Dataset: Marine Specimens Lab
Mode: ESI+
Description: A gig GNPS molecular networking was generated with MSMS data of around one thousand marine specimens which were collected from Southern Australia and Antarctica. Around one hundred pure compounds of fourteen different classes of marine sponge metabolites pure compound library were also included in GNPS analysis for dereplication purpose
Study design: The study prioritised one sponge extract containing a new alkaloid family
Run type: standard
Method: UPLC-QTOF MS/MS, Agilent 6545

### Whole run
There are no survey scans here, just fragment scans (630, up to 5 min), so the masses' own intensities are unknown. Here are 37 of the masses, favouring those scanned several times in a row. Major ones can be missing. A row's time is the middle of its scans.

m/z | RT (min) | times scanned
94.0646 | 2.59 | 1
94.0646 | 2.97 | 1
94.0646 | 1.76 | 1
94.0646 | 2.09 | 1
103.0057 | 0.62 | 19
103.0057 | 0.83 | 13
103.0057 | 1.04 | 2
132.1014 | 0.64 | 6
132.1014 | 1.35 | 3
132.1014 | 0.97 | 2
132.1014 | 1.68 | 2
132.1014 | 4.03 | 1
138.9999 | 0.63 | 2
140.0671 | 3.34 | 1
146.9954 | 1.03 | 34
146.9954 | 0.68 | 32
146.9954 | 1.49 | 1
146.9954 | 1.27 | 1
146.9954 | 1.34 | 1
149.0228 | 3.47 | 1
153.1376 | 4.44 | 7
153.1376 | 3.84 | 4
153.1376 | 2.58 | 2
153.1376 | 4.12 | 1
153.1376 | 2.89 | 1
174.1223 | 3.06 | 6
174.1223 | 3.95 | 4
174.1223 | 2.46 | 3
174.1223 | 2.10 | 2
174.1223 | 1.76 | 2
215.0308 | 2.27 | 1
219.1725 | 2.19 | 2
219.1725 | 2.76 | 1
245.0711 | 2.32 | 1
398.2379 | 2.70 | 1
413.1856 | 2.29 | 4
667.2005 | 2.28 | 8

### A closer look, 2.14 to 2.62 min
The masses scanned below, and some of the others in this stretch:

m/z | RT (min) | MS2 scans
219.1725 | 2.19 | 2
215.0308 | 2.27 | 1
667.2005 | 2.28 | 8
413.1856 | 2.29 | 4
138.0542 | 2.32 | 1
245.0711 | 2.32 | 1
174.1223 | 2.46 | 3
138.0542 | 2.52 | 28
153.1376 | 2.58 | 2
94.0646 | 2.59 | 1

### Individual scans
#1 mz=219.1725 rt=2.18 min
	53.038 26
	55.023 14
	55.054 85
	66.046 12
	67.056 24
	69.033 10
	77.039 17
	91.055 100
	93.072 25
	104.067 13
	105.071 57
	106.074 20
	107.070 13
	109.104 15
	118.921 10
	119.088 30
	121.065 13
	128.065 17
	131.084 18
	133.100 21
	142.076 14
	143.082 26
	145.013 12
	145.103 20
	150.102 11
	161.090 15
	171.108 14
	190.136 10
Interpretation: Ion formula C15H23O+; adduct and structure open. Some main peaks are unassigned, so the spectrum may be mixed.

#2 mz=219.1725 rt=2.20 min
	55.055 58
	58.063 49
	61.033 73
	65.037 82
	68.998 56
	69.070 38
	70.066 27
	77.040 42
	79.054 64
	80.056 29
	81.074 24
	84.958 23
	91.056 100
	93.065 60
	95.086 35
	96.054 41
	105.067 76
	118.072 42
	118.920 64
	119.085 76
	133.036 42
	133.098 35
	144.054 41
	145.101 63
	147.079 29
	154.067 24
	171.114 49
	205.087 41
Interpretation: Fragments with one fitting formula: 145.101 C11H13+, 95.086 C7H11+, 79.054 C6H7+, 70.066 C4H8N+, 69.070 C5H9+, 55.055 C4H7+. Commonly read as 70.066 (proline immonium), though other structures fit.

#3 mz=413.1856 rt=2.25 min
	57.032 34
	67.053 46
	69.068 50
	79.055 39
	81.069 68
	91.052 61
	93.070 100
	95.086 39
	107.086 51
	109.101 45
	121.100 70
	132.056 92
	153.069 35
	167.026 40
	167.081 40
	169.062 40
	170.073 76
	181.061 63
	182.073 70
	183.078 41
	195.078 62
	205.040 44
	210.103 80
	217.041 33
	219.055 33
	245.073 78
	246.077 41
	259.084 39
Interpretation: Fragments with one fitting formula: 109.101 C8H13+, 107.086 C8H11+, 95.086 C7H11+, 79.055 C6H7+, 69.068 C5H9+.

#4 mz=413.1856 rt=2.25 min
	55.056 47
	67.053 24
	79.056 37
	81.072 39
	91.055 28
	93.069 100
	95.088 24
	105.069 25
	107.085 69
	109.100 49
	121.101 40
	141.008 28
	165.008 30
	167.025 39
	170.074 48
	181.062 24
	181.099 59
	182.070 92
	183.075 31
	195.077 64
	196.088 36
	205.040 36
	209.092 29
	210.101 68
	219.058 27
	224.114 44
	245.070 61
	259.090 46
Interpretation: Fragments with one fitting formula: 121.101 C9H13+, 55.056 C4H7+. Candidate ion formulas, none certain: C23H26FN2O4+, score 0.08.

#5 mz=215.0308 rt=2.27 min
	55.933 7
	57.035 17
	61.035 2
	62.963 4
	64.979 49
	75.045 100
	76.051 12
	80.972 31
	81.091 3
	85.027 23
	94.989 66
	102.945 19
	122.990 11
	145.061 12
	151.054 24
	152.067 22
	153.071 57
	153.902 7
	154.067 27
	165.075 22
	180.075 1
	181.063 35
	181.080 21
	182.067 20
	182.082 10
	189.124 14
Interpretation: Fragments with one fitting formula: 75.045 C3H7O2+, 57.035 C3H5O+.

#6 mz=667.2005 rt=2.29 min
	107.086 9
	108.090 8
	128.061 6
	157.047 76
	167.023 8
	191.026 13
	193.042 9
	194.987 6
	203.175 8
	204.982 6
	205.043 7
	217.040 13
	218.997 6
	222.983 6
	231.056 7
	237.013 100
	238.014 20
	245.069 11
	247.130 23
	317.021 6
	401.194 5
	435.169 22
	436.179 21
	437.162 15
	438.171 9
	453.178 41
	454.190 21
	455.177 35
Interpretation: Fragments with one fitting formula: 107.086 C8H11+.

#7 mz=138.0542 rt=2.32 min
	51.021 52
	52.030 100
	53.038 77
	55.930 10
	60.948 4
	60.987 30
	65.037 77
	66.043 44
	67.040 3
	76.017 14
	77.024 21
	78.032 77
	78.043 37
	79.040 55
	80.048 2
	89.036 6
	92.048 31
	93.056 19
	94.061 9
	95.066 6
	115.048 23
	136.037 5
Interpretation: Ion formula C7H8NO2+; adduct and structure open. A better scan would help confirm this. (p = 0.98).
Peaks: m/z 53.038 C4H5+ (C3H3NO2 lost); m/z 65.037 C5H5+ (C2H3NO2 lost); m/z 92.048 C6H6N+ (CH2O2 lost)

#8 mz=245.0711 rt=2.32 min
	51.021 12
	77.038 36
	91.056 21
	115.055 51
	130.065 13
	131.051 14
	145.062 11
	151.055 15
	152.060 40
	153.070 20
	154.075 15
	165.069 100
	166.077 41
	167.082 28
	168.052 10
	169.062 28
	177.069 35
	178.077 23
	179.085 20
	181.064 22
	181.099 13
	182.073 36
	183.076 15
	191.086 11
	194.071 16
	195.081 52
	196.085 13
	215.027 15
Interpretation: Candidate ion formulas, none certain: C15H14ClO+, score 0.58. Under C15H14ClO+: fragments: 215.027 C13H8ClO+, 195.081 C14H11O+, 191.086 C15H11+, 181.064 C13H9O+, 179.085 C14H11+, 177.069 C14H9+, 165.069 C13H9+, 153.070 C12H9+, 151.055 C12H7+, 115.055 C9H7+, 77.038 C6H5+.

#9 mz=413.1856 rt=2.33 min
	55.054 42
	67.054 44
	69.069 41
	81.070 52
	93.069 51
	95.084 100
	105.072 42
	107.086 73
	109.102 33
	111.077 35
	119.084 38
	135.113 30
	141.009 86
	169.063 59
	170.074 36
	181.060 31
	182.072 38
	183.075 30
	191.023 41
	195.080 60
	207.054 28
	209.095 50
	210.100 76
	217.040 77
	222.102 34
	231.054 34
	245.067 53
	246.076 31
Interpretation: Fragments with one fitting formula: 109.102 C8H13+, 107.086 C8H11+, 81.070 C6H9+, 69.069 C5H9+, 67.054 C5H7+, 55.054 C4H7+.

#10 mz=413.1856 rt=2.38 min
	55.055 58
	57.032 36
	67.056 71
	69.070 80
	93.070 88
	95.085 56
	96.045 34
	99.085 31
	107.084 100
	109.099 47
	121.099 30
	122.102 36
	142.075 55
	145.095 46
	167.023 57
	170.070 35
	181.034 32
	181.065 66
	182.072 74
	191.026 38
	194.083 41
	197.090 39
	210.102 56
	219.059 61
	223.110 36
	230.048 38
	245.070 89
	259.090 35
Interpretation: Fragments with one fitting formula: 93.070 C7H9+, 69.070 C5H9+, 57.032 C3H5O+, 55.055 C4H7+.

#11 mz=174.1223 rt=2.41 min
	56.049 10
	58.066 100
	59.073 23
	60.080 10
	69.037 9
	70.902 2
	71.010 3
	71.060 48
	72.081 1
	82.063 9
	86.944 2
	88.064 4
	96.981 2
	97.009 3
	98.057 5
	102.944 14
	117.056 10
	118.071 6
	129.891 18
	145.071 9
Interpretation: Best ion formula, uncertain: C7H16N3O2+. (p = 0.83).
Peaks: m/z 56.049 C3H6N+ (C4H10N2O2 lost); m/z 58.066 C3H8N+ (C4H8N2O2 lost); m/z 60.080 C3H10N+ (C4H6N2O2 lost); m/z 71.060 C3H7N2+ (C4H9NO2 lost)

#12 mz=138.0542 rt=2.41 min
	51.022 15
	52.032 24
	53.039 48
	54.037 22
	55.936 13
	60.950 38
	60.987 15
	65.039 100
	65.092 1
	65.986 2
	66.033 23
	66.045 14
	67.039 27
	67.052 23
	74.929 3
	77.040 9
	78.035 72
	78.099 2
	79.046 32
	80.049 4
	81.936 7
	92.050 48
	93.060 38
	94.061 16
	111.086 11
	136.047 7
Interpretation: Ion formula C7H8NO2+; adduct and structure open. A better scan would help confirm this.

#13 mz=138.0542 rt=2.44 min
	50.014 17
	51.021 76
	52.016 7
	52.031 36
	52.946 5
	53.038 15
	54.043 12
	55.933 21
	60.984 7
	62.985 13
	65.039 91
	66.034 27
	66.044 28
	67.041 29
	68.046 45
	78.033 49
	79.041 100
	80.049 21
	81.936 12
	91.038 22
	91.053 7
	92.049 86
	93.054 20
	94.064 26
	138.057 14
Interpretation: Ion formula C7H8NO2+; adduct and structure open. (p = 1.00). Likely class: Pyridines and derivatives.
Peaks: m/z 51.021 C4H3+ (C3H5NO2 lost); m/z 53.038 C4H5+ (C3H3NO2 lost); m/z 65.039 C5H5+ (C2H3NO2 lost); m/z 66.034 C4H4N+ (C3H4O2 lost); m/z 78.033 C5H4N+ (C2H4O2 lost); m/z 80.049 C5H6N+ (C2H2O2 lost); m/z 92.049 C6H6N+ (CH2O2 lost); m/z 94.064 C6H8N+ (CO2 lost)

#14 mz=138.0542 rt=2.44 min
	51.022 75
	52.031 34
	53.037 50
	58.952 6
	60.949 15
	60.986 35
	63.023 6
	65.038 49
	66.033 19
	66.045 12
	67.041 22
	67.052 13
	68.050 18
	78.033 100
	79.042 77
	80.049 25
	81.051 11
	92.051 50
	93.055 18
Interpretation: Ion formula C7H8NO2+; adduct and structure open. (p = 1.00). Likely class: Pyridines and derivatives.
Peaks: m/z 51.022 C4H3+ (C3H5NO2 lost); m/z 63.023 C5H3+ (C2H5NO2 lost); m/z 65.038 C5H5+ (C2H3NO2 lost); m/z 66.033 C4H4N+ (C3H4O2 lost); m/z 68.050 C4H6N+ (C3H2O2 lost); m/z 78.033 C5H4N+ (C2H4O2 lost); m/z 80.049 C5H6N+ (C2H2O2 lost)

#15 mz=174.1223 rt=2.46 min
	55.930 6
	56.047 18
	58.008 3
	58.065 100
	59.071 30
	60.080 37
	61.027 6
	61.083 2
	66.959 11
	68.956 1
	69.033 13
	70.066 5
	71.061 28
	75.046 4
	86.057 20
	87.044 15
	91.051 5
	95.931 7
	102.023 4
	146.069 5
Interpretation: Best ion formula, uncertain: C7H16N3O2+. (p = 0.83).
Peaks: m/z 58.065 C3H8N+ (C4H8N2O2 lost); m/z 60.080 C3H10N+ (C4H6N2O2 lost); m/z 69.033 C4H5O+ (C3H11N3O lost); m/z 70.066 C4H8N+ (C3H8N2O2 lost); m/z 71.061 C3H7N2+ (C4H9NO2 lost); m/z 87.044 C4H7O2+ (C3H9N3 lost); m/z 91.051 C2H7N2O2+ (C5H9N lost)

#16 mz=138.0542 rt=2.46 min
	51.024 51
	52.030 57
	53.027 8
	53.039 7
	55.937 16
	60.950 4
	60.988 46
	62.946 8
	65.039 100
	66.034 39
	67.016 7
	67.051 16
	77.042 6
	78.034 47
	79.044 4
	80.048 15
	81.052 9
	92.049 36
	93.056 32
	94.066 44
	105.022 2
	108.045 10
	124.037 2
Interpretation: Ion formula C7H8NO2+; adduct and structure open. (p = 1.00). Likely class: Pyridines and derivatives.
Peaks: m/z 51.024 C4H3+ (C3H5NO2 lost); m/z 53.039 C4H5+ (C3H3NO2 lost); m/z 65.039 C5H5+ (C2H3NO2 lost); m/z 66.034 C4H4N+ (C3H4O2 lost); m/z 67.016 C4H3O+ (C3H5NO lost); m/z 78.034 C5H4N+ (C2H4O2 lost); m/z 80.048 C5H6N+ (C2H2O2 lost); m/z 92.049 C6H6N+ (CH2O2 lost); m/z 94.066 C6H8N+ (CO2 lost); m/z 108.045 C6H6NO+ (CH2O lost)

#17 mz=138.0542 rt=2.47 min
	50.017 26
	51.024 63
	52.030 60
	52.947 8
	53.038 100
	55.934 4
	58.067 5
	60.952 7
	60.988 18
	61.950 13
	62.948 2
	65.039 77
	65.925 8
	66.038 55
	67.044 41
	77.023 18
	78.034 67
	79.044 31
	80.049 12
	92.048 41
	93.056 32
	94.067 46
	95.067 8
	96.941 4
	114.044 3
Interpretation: Ion formula C7H8NO2+; adduct and structure open. (p = 1.00).
Peaks: m/z 51.024 C4H3+ (C3H5NO2 lost); m/z 53.038 C4H5+ (C3H3NO2 lost); m/z 65.039 C5H5+ (C2H3NO2 lost); m/z 78.034 C5H4N+ (C2H4O2 lost); m/z 92.048 C6H6N+ (CH2O2 lost)

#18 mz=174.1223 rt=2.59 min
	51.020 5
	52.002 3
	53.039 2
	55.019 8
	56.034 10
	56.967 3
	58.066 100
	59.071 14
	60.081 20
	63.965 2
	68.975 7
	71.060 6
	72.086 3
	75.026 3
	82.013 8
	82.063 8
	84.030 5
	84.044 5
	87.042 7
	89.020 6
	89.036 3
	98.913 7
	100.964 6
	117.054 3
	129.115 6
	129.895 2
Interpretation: Best ion formula, uncertain: C7H16N3O2+. A better scan would help confirm this. (p = 0.81).
Peaks: m/z 55.019 C3H3O+ (C4H13N3O lost); m/z 58.066 C3H8N+ (C4H8N2O2 lost); m/z 60.081 C3H10N+ (C4H6N2O2 lost); m/z 71.060 C3H7N2+ (C4H9NO2 lost); m/z 84.044 C4H6NO+ (C3H10N2O lost)

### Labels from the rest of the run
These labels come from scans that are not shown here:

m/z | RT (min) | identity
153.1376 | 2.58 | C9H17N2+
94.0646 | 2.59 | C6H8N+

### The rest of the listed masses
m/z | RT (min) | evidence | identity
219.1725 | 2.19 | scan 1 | probably C15H23O+ (the spectrum may be mixed)
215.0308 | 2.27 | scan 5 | unknown
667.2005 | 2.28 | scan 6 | unknown
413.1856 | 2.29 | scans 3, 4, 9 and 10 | unknown
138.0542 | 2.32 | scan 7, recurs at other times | probably C7H8NO2+ (perhaps background, or a peak's tail)
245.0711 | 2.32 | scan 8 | unknown
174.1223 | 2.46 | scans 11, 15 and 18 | tentatively C7H16N3O2+
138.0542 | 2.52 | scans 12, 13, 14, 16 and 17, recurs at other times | probably C7H8NO2+ (perhaps background, or a peak's tail)